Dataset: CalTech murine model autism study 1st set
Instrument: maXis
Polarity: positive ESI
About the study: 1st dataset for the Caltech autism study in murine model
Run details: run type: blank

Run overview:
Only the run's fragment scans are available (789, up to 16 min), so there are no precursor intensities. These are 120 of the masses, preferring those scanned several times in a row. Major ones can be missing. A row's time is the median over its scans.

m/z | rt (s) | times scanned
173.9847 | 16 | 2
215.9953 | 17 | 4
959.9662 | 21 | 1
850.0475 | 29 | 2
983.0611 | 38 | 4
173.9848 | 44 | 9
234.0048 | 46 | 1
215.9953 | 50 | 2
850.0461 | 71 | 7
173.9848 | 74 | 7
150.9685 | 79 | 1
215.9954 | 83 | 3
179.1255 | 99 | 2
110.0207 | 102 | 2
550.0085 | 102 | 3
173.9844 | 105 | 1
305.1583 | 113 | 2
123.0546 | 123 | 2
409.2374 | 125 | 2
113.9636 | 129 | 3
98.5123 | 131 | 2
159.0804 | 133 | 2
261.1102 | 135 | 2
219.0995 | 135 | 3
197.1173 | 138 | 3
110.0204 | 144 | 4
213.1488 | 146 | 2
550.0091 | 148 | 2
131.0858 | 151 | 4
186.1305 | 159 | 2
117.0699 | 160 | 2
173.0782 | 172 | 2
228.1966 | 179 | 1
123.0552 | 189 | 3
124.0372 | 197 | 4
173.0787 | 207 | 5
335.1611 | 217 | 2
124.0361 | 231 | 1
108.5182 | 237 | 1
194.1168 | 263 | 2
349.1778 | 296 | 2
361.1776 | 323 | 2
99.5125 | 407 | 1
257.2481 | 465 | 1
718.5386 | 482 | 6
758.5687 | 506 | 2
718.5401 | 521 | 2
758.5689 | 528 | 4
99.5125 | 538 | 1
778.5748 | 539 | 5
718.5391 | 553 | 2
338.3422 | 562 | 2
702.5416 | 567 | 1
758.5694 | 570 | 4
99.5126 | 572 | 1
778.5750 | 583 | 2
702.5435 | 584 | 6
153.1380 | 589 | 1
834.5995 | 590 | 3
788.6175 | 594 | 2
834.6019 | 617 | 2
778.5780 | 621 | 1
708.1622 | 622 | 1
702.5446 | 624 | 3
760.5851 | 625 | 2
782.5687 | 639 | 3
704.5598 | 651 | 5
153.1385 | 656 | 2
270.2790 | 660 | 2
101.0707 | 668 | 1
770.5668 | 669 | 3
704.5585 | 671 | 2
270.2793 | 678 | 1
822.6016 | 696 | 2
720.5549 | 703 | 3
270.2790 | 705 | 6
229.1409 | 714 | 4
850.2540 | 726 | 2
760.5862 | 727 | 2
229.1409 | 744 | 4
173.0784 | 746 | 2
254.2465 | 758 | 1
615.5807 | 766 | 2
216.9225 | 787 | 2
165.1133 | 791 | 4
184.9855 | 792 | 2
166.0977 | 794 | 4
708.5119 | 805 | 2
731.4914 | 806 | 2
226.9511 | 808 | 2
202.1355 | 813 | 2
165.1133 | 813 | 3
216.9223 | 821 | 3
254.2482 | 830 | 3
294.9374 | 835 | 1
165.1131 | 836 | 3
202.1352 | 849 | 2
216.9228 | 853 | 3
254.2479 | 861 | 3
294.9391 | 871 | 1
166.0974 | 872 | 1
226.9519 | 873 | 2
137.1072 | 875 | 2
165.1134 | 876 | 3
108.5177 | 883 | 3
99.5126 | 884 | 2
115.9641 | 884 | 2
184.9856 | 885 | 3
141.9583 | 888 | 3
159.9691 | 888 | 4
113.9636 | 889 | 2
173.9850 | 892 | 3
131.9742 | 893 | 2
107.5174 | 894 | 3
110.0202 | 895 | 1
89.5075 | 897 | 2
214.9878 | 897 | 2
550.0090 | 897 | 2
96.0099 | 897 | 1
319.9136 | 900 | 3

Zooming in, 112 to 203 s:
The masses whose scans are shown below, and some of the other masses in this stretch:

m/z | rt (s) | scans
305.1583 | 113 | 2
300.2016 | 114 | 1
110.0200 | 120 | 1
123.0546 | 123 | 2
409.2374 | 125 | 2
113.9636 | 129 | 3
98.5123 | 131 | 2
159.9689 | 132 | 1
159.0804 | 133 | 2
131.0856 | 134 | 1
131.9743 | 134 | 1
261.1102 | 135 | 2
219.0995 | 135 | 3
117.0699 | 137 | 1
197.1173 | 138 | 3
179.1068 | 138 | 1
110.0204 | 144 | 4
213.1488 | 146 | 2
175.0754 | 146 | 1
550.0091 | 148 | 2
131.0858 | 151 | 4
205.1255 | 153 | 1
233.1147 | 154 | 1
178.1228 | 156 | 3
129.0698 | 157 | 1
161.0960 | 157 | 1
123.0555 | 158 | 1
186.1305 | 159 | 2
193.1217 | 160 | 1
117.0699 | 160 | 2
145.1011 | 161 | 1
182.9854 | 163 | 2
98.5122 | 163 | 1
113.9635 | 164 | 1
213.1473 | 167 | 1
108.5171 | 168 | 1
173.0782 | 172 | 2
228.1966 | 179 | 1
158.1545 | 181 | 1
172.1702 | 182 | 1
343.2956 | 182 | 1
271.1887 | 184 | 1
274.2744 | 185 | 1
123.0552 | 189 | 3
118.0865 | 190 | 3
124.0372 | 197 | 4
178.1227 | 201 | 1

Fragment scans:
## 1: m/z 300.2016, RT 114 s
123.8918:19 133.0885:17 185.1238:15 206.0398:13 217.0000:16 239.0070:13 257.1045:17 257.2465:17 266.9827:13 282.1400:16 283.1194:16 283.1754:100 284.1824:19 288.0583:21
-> Precursor loses NH3 to 283.1754. No formula scored well. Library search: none.

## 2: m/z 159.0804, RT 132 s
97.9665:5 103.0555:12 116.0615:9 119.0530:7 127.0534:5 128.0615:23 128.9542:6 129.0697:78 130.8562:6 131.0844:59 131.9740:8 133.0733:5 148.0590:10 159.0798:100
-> Composition C11H11O+; not identified further. (p = 1.00).
Fragment ions:
- 159.0798 C11H11O+ (precursor)
- 131.0844 C10H11+ (CO lost)
- 129.0697 C10H9+ (CH2O lost)
- 128.0615 C10H8+•
- 127.0534 C10H7+ (CH4O lost)
- 116.0615 C9H8+•

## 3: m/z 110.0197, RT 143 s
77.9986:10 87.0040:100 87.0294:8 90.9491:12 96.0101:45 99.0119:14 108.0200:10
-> Likely inorganic or metal-containing ion. (p = 0.92)

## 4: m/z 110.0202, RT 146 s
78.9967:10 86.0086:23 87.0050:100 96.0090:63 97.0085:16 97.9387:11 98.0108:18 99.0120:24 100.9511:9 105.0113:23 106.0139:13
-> Likely inorganic or metal-containing ion. A better scan would help confirm this. (p = 0.90)

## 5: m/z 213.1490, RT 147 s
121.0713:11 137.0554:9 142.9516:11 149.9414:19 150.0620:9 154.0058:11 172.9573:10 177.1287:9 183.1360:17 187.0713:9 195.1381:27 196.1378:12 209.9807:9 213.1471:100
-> Ion formula probably C12H21O3+.

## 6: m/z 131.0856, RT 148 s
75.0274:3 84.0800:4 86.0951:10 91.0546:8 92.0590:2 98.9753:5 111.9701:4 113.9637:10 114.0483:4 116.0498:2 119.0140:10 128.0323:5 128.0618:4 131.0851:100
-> No formula scored well. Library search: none.

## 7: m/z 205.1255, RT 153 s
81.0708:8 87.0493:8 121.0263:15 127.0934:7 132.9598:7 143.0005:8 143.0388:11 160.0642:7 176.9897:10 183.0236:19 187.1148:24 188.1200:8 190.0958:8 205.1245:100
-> Ion formula probably C10H21O2S+.

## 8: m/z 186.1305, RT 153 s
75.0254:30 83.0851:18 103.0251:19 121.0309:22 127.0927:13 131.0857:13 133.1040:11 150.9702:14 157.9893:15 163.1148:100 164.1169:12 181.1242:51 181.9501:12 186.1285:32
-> No formula scored well. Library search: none.

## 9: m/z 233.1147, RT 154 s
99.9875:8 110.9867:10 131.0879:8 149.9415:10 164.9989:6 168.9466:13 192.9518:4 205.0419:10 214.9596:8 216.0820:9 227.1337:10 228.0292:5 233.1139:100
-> Composition C12H18NaO3+; not identified further. This ion alone may not settle the call.

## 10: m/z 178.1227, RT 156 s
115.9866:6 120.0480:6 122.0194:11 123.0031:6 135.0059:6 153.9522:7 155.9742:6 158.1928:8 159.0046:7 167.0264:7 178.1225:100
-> Ion formula probably C11H16NO+.

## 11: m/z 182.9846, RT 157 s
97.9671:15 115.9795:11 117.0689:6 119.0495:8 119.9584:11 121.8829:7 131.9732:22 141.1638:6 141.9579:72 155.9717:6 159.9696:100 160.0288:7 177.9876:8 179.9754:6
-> Likely inorganic or metal-containing ion. (p = 0.80)

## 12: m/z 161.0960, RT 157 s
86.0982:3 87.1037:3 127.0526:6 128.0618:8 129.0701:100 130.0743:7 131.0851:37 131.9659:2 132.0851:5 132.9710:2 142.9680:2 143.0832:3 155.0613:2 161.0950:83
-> Composition C11H13O+; not identified further. (p = 0.97).
Fragment ions:
- 161.0950 C11H13O+ (precursor)
- 131.0851 C10H11+ (CH2O lost)
- 129.0701 C10H9+ (CH4O lost)
- 127.0526 C10H7+

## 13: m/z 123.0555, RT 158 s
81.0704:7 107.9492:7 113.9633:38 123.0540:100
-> Ion formula probably C6H7N2O+. A better scan would help confirm this.

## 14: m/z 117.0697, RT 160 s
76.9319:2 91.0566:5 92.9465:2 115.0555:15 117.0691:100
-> Ion formula probably C9H9+. A better scan would help confirm this.

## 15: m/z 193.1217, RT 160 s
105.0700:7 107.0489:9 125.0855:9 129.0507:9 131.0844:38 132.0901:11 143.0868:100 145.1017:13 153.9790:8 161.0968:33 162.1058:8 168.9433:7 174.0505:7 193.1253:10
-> Composition C12H17O2+; not identified further. A better scan would help confirm this.

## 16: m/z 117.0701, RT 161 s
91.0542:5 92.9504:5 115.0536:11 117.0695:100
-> Composition C9H9+; not identified further.

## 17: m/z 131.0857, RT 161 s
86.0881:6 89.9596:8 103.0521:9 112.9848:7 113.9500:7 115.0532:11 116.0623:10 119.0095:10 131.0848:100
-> Ion formula probably C10H11+.

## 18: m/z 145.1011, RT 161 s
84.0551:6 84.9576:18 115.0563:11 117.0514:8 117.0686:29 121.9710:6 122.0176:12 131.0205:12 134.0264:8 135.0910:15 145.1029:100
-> Precursor loses C2H4 to 117.0686. No formula scored well. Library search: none.

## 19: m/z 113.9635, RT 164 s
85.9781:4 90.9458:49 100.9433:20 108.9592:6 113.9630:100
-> Reads as iron adduct ion (FeC2H4NO+). (p = 0.96)

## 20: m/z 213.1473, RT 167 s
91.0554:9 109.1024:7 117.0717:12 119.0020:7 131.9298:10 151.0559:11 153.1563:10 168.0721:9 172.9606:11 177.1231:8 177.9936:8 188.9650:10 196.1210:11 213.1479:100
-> Ion formula probably C12H21O3+. A better scan would help confirm this.

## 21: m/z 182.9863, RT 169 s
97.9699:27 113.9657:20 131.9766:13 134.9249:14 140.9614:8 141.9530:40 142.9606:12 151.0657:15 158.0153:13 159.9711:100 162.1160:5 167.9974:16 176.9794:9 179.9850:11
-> Likely inorganic or metal-containing ion. (p = 0.80)

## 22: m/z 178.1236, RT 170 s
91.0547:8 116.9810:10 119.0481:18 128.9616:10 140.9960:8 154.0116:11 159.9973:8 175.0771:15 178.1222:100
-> Ion formula probably C11H16NO+. A better scan would help confirm this.

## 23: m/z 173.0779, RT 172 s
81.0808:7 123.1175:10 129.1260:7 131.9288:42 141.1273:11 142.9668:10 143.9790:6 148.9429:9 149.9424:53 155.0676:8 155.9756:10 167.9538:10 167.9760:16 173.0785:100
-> Precursor loses H2O to 155.0676. No formula scored well. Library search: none.

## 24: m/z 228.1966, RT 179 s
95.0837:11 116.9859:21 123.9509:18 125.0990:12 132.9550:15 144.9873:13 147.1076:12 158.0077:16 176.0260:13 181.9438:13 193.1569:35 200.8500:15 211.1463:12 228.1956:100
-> Ion formula probably C13H26NO2+. Some main peaks are unassigned, so the spectrum may be mixed.

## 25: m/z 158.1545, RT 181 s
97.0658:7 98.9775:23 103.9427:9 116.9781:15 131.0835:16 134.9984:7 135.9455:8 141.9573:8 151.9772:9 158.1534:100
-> Ion formula probably C9H20NO+. A better scan would help confirm this.

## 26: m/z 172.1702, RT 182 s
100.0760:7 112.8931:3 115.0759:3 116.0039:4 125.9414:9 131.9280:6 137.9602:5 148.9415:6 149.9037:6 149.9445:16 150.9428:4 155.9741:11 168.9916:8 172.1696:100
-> Ion formula probably C10H22NO+. A better scan would help confirm this.

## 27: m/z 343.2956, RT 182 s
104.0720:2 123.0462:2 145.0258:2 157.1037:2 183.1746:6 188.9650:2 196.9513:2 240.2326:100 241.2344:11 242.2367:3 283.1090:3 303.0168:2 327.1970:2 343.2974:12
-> Composition C19H39N2O3+; not identified further. A better scan would help confirm this. (p = 0.97).
Fragment ions:
- 343.2974 C19H39N2O3+ (precursor)
- 240.2326 C15H30NO+ (C4H9NO2 lost)
- 183.1746 C12H23O+ (C7H16N2O2 lost)

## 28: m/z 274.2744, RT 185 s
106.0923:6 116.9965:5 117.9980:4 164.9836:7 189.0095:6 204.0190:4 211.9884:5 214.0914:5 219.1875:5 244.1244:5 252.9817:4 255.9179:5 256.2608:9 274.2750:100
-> Ion formula probably C16H36NO2+.

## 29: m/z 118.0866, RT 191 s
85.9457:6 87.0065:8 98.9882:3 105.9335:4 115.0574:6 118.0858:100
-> Ion formula probably C5H12NO2+. A better scan would help confirm this.

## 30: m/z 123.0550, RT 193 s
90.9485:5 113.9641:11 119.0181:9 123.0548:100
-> Ion formula probably C6H7N2O+.

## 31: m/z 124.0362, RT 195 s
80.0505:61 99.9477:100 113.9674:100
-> Likely inorganic or metal-containing ion. A better scan would help confirm this. (p = 0.71)

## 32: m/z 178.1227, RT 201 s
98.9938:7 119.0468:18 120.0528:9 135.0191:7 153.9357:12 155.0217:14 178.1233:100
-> Ion formula probably C11H16NO+. A better scan would help confirm this.

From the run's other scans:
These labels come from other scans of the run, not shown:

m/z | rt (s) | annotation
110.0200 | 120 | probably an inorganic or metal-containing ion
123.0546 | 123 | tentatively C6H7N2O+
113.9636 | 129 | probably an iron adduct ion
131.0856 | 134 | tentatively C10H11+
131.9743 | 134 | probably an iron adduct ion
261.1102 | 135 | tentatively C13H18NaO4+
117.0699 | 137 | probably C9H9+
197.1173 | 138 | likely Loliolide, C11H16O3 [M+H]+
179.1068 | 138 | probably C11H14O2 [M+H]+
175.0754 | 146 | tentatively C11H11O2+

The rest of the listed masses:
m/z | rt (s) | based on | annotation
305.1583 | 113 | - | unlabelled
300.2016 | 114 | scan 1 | unlabelled
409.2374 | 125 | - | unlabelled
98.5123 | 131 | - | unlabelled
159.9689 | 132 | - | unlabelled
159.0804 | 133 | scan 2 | C11H11O+
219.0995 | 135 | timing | probably [M+Na]+ of the molecule that gives 197.1173 (likely Loliolide)
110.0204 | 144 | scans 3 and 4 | probably an inorganic or metal-containing ion
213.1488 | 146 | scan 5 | tentatively C12H21O3+
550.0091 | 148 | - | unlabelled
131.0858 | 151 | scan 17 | tentatively C10H11+
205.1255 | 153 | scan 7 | tentatively C10H21O2S+
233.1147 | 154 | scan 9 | probably C12H18NaO3+
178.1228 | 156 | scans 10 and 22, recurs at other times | tentatively C11H16NO+ (perhaps background, or a peak's tail)
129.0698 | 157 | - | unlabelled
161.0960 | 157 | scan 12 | C11H13O+
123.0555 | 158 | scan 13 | tentatively C6H7N2O+
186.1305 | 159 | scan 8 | unlabelled
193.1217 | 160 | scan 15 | probably C12H17O2+
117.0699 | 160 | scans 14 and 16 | tentatively C9H9+
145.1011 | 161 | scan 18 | unlabelled
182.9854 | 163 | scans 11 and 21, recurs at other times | probably an inorganic or metal-containing ion (perhaps background, or a peak's tail)
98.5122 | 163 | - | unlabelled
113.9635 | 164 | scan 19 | probably an iron adduct ion
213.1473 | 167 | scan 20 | tentatively C12H21O3+
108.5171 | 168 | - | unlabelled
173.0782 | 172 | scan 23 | unlabelled
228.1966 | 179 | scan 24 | tentatively C13H26NO2+ (the spectrum may be mixed)
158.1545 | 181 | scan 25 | tentatively C9H20NO+
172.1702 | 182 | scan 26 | tentatively C10H22NO+
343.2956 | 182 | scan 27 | probably C19H39N2O3+
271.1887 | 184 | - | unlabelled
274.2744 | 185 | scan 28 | tentatively C16H36NO2+
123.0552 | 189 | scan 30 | tentatively C6H7N2O+
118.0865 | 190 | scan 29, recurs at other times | tentatively C5H12NO2+ (perhaps background, or a peak's tail)
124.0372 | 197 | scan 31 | probably an inorganic or metal-containing ion
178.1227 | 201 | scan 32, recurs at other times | tentatively C11H16NO+ (perhaps background, or a peak's tail)

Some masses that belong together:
- At 138 s, 2 masses probably come from one molecule, likely Loliolide (C11H16O3): 197.1173 [M+H]+ and 219.0995 [M+Na]+.